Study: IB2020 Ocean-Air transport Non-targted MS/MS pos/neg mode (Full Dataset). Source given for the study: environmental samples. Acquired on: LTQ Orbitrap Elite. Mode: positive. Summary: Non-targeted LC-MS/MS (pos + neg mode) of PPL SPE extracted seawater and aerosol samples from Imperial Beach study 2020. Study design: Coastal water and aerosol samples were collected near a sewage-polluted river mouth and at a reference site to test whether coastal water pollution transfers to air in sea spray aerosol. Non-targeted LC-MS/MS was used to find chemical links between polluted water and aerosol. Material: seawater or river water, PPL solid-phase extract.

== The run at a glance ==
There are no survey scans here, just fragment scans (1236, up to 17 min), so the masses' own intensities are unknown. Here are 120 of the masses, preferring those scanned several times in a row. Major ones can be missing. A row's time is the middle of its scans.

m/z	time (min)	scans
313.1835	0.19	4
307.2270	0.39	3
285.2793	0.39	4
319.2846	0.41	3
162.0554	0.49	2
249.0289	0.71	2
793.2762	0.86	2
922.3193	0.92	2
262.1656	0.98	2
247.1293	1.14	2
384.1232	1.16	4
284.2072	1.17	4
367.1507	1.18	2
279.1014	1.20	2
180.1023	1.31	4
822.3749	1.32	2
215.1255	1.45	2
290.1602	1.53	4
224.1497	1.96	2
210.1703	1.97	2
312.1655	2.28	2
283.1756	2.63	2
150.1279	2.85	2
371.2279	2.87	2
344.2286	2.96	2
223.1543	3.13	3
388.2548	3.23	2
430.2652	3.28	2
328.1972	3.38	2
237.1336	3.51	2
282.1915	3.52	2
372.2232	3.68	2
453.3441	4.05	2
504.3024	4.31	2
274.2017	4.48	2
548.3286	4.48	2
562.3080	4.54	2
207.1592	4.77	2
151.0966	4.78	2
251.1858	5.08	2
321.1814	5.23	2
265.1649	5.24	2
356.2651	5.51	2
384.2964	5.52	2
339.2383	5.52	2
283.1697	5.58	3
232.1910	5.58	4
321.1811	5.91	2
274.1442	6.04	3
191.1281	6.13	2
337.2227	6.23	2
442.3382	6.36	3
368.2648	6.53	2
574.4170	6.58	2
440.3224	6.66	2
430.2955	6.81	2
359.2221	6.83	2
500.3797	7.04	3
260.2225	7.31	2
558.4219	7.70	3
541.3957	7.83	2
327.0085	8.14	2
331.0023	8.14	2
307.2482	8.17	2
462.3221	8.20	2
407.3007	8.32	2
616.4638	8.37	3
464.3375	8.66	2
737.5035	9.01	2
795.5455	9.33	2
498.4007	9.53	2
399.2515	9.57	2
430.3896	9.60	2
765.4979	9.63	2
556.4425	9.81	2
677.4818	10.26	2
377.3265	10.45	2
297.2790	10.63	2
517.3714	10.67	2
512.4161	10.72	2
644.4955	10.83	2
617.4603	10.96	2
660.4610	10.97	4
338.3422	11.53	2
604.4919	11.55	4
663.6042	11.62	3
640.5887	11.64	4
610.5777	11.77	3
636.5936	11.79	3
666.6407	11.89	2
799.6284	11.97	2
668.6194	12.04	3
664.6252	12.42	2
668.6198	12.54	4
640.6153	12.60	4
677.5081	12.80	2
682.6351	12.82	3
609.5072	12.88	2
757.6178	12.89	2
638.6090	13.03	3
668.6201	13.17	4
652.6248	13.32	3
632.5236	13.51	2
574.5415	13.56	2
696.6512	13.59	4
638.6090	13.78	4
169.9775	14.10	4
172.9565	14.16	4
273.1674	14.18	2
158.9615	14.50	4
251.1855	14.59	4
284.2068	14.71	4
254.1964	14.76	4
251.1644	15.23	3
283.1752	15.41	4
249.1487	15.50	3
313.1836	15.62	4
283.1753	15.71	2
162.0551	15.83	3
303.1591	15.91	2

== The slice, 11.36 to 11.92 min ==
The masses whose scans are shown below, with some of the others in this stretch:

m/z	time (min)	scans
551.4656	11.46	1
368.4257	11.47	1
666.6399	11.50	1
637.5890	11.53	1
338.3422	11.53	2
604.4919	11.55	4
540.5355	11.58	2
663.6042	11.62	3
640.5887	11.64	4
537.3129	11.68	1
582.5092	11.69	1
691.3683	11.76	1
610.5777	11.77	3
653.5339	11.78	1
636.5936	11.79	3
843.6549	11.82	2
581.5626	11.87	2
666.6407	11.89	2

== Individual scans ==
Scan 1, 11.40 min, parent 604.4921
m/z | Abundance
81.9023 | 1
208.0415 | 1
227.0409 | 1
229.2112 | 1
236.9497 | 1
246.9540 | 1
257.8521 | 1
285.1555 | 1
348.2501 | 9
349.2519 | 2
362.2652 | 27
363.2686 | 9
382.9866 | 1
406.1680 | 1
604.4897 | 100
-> Ion C35H67NNaO5+, likely [M+Na]+ of C35H67NO5; structure open. A better scan would help confirm this. Confidence 0.91.
Annotated peaks:
m/z 348.2501 C19H35NNaO3+
m/z 362.2652 C20H37NNaO3+
m/z 604.4897 C35H67NNaO5+ precursor

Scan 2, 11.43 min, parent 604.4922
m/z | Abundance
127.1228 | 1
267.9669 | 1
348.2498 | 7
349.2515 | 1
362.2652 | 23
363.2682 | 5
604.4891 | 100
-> Ion C35H67NNaO5+, likely [M+Na]+ of C35H67NO5; structure open. Confidence 0.98. Likely class: Carboxylic acids and derivatives.
Annotated peaks:
m/z 348.2498 C19H35NNaO3+
m/z 362.2652 C20H37NNaO3+
m/z 604.4891 C35H67NNaO5+ precursor
Structure candidates for C35H67NO5 [M+Na]+, most likely first:
2-(9-pentadecanoyloxyoctadecanoylamino)acetic acid, CCCCCCCCCCCCCCC(=O)OC(CCCCCCCCC)CCCCCCCC(=O)NCC(=O)O (18%)
CCCCCCCCCCCCCCCC(CC(=O)NCC(=O)O)OC(=O)CCCCCCCCCCCC(C)C (in silico) (3%)
COC(=O)CNC(=O)CC(CCCCCCCCCCCC(C)C)OC(=O)CCCCCCCCCCCC(C)C (in silico) (3%)
CC(C)CCCCCCCCCCCCC(CC(=O)NCC(=O)O)OC(=O)CCCCCCCCCCCC(C)C (in silico) (3%)
something else (73%)

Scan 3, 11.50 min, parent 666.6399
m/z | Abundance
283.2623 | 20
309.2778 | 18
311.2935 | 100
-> Tentative composition C42H84NO4+. Confidence 0.64.
Annotated peaks:
m/z 283.2623 C18H35O2+
m/z 309.2778 C20H37O2+
m/z 311.2935 C20H39O2+

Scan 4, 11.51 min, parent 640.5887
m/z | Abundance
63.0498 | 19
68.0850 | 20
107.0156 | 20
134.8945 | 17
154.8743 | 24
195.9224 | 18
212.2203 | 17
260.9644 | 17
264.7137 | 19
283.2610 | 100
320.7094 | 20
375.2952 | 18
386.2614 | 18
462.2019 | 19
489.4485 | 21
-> Ion formula C39H78NO5+; adduct and structure open.

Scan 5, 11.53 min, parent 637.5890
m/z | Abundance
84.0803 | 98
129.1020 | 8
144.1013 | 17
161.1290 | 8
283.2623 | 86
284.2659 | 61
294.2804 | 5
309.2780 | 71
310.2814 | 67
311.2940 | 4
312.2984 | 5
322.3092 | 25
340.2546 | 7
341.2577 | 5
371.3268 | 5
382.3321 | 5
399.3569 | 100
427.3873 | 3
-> Tentative composition C39H77N2O4+. Confidence 0.82.
Annotated peaks:
m/z 84.0803 C5H10N+
m/z 129.1020 C6H13N2O+
m/z 144.1013 C7H14NO2+
m/z 283.2623 C18H35O2+
m/z 309.2780 C20H37O2+
m/z 311.2940 C20H39O2+
m/z 322.3092 C21H40NO+
m/z 399.3569 C23H47N2O3+
Structure candidates, most likely first:
CCCCCCCCCCCCCCCC(=O)N(CCO)CC(O)CN(CCO)C(=O)CCCCCCCCCCCCCCC as [M+H-H2O]+ (9%)
methyl (2S)-2,6-bis(hexadecanoylamino)hexanoate, CCCCCCCCCCCCCCCC(=O)NCCCCC(NC(=O)CCCCCCCCCCCCCCC)C(=O)OC as [M+H]+ (3%)
something else (88%)

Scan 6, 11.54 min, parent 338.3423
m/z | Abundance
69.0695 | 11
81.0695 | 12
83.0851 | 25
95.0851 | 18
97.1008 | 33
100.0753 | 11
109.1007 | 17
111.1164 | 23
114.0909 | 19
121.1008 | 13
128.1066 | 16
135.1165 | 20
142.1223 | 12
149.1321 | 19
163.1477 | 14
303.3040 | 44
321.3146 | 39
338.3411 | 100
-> FA 22:1 amide, C22H43NO, [M+H]+ (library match). The chain is known only by its carbons and double bonds.
Annotated peaks:
m/z 81.0695 C6H9+
m/z 83.0851 C6H11+
m/z 95.0851 C7H11+
m/z 97.1008 C7H13+
m/z 100.0753 C5H10NO+
m/z 109.1007 C8H13+
m/z 111.1164 C8H15+
m/z 114.0909 C6H12NO+
m/z 121.1008 C9H13+
m/z 128.1066 C7H14NO+
m/z 135.1165 C10H15+
m/z 142.1223 C8H16NO+
m/z 149.1321 C11H17+
m/z 163.1477 C12H19+
m/z 303.3040 C22H39+ (H2O + NH3 lost)
m/z 321.3146 C22H41O+ (NH3 lost)
m/z 338.3411 C22H44NO+ precursor

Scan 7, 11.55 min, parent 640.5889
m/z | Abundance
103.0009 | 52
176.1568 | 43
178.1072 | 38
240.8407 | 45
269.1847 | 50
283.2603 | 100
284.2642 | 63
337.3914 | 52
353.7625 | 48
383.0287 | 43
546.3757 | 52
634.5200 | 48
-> Tentative composition C39H78NO5+.

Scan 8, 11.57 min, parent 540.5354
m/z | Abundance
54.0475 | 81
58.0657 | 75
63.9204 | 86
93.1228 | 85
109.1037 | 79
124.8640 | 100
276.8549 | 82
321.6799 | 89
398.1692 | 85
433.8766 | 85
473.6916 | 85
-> Tentative composition C34H70NO3+.

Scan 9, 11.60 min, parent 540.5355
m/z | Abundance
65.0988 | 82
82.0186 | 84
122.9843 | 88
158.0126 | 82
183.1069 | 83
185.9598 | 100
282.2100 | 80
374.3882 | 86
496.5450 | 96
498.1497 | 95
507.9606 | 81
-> Tentative composition C34H70NO3+.

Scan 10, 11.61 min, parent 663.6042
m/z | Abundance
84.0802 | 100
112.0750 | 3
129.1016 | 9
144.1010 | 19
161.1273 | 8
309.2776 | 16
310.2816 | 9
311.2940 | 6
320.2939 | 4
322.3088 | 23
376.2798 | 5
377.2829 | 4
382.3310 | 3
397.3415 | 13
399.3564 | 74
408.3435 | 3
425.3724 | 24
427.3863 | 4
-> Tentative composition C41H79N2O4+. Confidence 0.58.
Annotated peaks:
m/z 84.0802 C5H10N+
m/z 129.1016 C6H13N2O+
m/z 144.1010 C7H14NO2+
m/z 161.1273 C7H17N2O2+
m/z 309.2776 C20H37O2+
m/z 311.2940 C20H39O2+
m/z 320.2939 C21H38NO+
m/z 322.3088 C21H40NO+
m/z 397.3415 C23H45N2O3+
m/z 399.3564 C23H47N2O3+
m/z 425.3724 C25H49N2O3+

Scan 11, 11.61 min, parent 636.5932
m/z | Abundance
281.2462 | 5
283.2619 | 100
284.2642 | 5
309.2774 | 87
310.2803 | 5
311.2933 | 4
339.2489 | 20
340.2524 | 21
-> Ion C40H78NO4+, likely [M]+ of C40H78NO4; structure open. Confidence 0.85.
Annotated peaks:
m/z 281.2462 C18H33O2+
m/z 283.2619 C18H35O2+
m/z 309.2774 C20H37O2+
Structure candidates for C40H78NO4 [M]+, most likely first:
CCCCCCCCC=CCCCCCCCC(=O)OCC[N+](C)(C)CCOC(=O)CCCCCCCCCCCCCCC (in silico) (21%)
something else (79%)

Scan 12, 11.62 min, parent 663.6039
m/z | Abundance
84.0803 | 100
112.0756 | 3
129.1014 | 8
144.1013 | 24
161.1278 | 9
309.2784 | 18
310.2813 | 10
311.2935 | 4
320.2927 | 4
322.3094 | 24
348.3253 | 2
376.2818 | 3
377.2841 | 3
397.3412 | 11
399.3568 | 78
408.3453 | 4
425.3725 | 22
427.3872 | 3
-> Tentative composition C41H79N2O4+. Confidence 0.58.
Annotated peaks:
m/z 84.0803 C5H10N+
m/z 129.1014 C6H13N2O+
m/z 144.1013 C7H14NO2+
m/z 161.1278 C7H17N2O2+
m/z 309.2784 C20H37O2+
m/z 311.2935 C20H39O2+
m/z 322.3094 C21H40NO+
m/z 397.3412 C23H45N2O3+
m/z 399.3568 C23H47N2O3+
m/z 408.3453 C25H46NO3+
m/z 425.3725 C25H49N2O3+

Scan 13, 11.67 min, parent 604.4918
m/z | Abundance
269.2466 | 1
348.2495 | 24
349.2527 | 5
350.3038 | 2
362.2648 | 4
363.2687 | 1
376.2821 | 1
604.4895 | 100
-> Ion C35H67NNaO5+, likely [M+Na]+ of C35H67NO5; structure open. Confidence 0.84. Likely class: Carboxylic acids and derivatives. A better scan would help confirm this.
Annotated peaks:
m/z 269.2466 C17H33O2+
m/z 348.2495 C19H35NNaO3+
m/z 350.3038 C22H40NO2+
m/z 362.2648 C20H37NNaO3+
m/z 604.4895 C35H67NNaO5+ precursor
Structure candidates for C35H67NO5 [M+Na]+, most likely first:
2-(9-pentadecanoyloxyoctadecanoylamino)acetic acid, CCCCCCCCCCCCCCC(=O)OC(CCCCCCCCC)CCCCCCCC(=O)NCC(=O)O (15%)
CCCCCCCCCCCCCCCC(CC(=O)NCC(=O)O)OC(=O)CCCCCCCCCCCC(C)C (in silico) (3%)
something else (82%)

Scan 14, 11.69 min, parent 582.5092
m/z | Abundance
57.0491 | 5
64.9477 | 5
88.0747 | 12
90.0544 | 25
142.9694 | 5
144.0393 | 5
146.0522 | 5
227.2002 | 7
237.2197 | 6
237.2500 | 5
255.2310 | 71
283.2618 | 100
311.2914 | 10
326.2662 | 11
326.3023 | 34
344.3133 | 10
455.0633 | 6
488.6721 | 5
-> Tentative composition C35H68NO5+. Confidence 0.78.
Annotated peaks:
m/z 227.2002 C14H27O2+
m/z 237.2197 C16H29O+
m/z 255.2310 C16H31O2+
m/z 283.2618 C18H35O2+

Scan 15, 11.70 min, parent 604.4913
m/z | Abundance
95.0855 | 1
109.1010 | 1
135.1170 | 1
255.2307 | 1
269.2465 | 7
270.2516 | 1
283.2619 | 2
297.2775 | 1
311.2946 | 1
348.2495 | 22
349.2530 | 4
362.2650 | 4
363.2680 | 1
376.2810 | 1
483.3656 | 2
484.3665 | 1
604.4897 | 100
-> Ion C35H67NNaO5+, likely [M+Na]+ of C35H67NO5; structure open. Confidence 0.87. Likely class: Carboxylic acids and derivatives. A better scan would help confirm this.
Annotated peaks:
m/z 269.2465 C17H33O2+
m/z 283.2619 C18H35O2+
m/z 297.2775 C19H37O2+
m/z 348.2495 C19H35NNaO3+
m/z 362.2650 C20H37NNaO3+
m/z 604.4897 C35H67NNaO5+ precursor
Structure candidates for C35H67NO5 [M+Na]+, most likely first:
2-(9-pentadecanoyloxyoctadecanoylamino)acetic acid, CCCCCCCCCCCCCCC(=O)OC(CCCCCCCCC)CCCCCCCC(=O)NCC(=O)O (15%)
CCCCCCCCCCCCCCCC(CC(=O)NCC(=O)O)OC(=O)CCCCCCCCCCCC(C)C (in silico) (3%)
something else (82%)

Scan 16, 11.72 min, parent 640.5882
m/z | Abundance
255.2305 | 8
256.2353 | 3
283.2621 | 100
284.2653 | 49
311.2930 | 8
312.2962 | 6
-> Tentative composition C39H78NO5+.
Annotated peaks:
m/z 255.2305 C16H31O2+
m/z 283.2621 C18H35O2+
m/z 311.2930 C20H39O2+

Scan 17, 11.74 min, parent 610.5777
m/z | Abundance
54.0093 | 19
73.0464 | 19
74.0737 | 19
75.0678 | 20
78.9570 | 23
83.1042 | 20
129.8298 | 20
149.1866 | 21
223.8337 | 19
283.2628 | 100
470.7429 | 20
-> Tentative composition C38H76NO4+.

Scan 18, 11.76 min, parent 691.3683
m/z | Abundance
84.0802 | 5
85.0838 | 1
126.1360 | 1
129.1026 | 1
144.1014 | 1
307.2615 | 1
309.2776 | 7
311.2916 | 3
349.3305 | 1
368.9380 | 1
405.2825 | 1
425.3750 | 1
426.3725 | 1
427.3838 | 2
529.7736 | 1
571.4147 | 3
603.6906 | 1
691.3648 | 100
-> Fragments with one fitting formula: 144.1014 C7H14NO2+, 84.0802 C5H10N+. Formula: undetermined. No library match.

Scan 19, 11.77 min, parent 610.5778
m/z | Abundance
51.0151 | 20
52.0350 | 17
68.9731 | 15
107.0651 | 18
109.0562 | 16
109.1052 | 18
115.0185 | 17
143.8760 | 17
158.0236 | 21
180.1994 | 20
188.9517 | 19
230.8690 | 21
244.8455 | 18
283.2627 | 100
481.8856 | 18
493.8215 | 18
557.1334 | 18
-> Ion C38H76NO4+, likely [M]+ of C38H76NO4; structure open.

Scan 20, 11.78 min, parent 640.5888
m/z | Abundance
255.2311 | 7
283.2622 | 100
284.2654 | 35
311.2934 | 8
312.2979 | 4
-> Tentative composition C39H78NO5+.
Annotated peaks:
m/z 255.2311 C16H31O2+
m/z 283.2622 C18H35O2+
m/z 311.2934 C20H39O2+

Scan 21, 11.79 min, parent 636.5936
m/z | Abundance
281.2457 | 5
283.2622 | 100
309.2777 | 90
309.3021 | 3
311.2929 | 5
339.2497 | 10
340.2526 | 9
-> Ion C40H78NO4+, likely [M]+ of C40H78NO4; structure open. Confidence 0.85. Likely class: Fatty Acyls.
Annotated peaks:
m/z 281.2457 C18H33O2+
m/z 283.2622 C18H35O2+
m/z 309.2777 C20H37O2+
m/z 311.2929 C20H39O2+
Structure candidates for C40H78NO4 [M]+, most likely first:
CCCCCCCCC=CCCCCCCCC(=O)OCC[N+](C)(C)CCOC(=O)CCCCCCCCCCCCCCC (in silico) (21%)
something else (79%)

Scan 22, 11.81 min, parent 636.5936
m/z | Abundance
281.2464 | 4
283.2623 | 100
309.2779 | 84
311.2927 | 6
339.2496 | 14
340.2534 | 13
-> Tentative composition C40H78NO4+. Confidence 0.87. Likely class: Fatty Acyls.
Annotated peaks:
m/z 281.2464 C18H33O2+
m/z 283.2623 C18H35O2+
m/z 309.2779 C20H37O2+
m/z 311.2927 C20H39O2+

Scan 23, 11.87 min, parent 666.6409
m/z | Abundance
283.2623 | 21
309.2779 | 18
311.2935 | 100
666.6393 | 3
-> Tentative composition C42H84NO4+. Confidence 0.64.
Annotated peaks:
m/z 283.2623 C18H35O2+
m/z 309.2779 C20H37O2+
m/z 311.2935 C20H39O2+
m/z 666.6393 C42H84NO4+ precursor

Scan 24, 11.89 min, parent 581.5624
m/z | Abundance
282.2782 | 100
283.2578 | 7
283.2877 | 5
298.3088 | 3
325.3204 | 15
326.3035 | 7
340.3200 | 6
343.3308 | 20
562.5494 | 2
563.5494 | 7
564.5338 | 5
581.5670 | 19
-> Tentatively CCCCCCCCCCCCCCCC(=O)NCCN(CCO)C(=O)CCCCCCCCCCCCCCC or a related isomer (C36H72N2O3, [M+H]+). Confidence 0.56. Likely class: Fatty Acyls.
Annotated peaks:
m/z 282.2782 C18H36NO+
m/z 325.3204 C20H41N2O+
m/z 326.3035 C20H40NO2+
m/z 340.3200 C21H42NO2+
m/z 343.3308 C20H43N2O2+
m/z 563.5494 C36H71N2O2+ (H2O lost)
m/z 564.5338 C36H70NO3+ (NH3 lost)

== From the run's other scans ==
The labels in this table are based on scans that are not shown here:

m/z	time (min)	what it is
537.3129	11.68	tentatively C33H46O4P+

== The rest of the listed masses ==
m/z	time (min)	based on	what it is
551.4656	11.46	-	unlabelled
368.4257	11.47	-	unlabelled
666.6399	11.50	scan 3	tentatively C42H84NO4+
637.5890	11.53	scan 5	tentatively C39H77N2O4+
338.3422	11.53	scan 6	putatively FA 22:1 amide, C22H43NO [M+H]+, usually a lab contaminant
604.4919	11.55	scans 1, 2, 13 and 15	probably C35H67NO5 [M+Na]+
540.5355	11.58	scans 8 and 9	tentatively C34H70NO3+
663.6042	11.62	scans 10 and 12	tentatively C41H79N2O4+
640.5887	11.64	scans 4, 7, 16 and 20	probably C39H78NO5+
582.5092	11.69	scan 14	tentatively C35H68NO5+
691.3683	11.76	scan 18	unlabelled
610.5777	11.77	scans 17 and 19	probably C38H76NO4 [M]+
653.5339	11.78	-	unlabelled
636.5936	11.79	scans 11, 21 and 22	probably C40H78NO4 [M]+
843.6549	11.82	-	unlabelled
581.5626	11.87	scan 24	tentatively CCCCCCCCCCCCCCCC(=O)NCCN(CCO)C(=O)CCCCCCCCCCCCCCC or an isomer, C36H72N2O3 [M+H]+, usually a lab contaminant
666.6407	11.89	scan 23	tentatively C42H84NO4+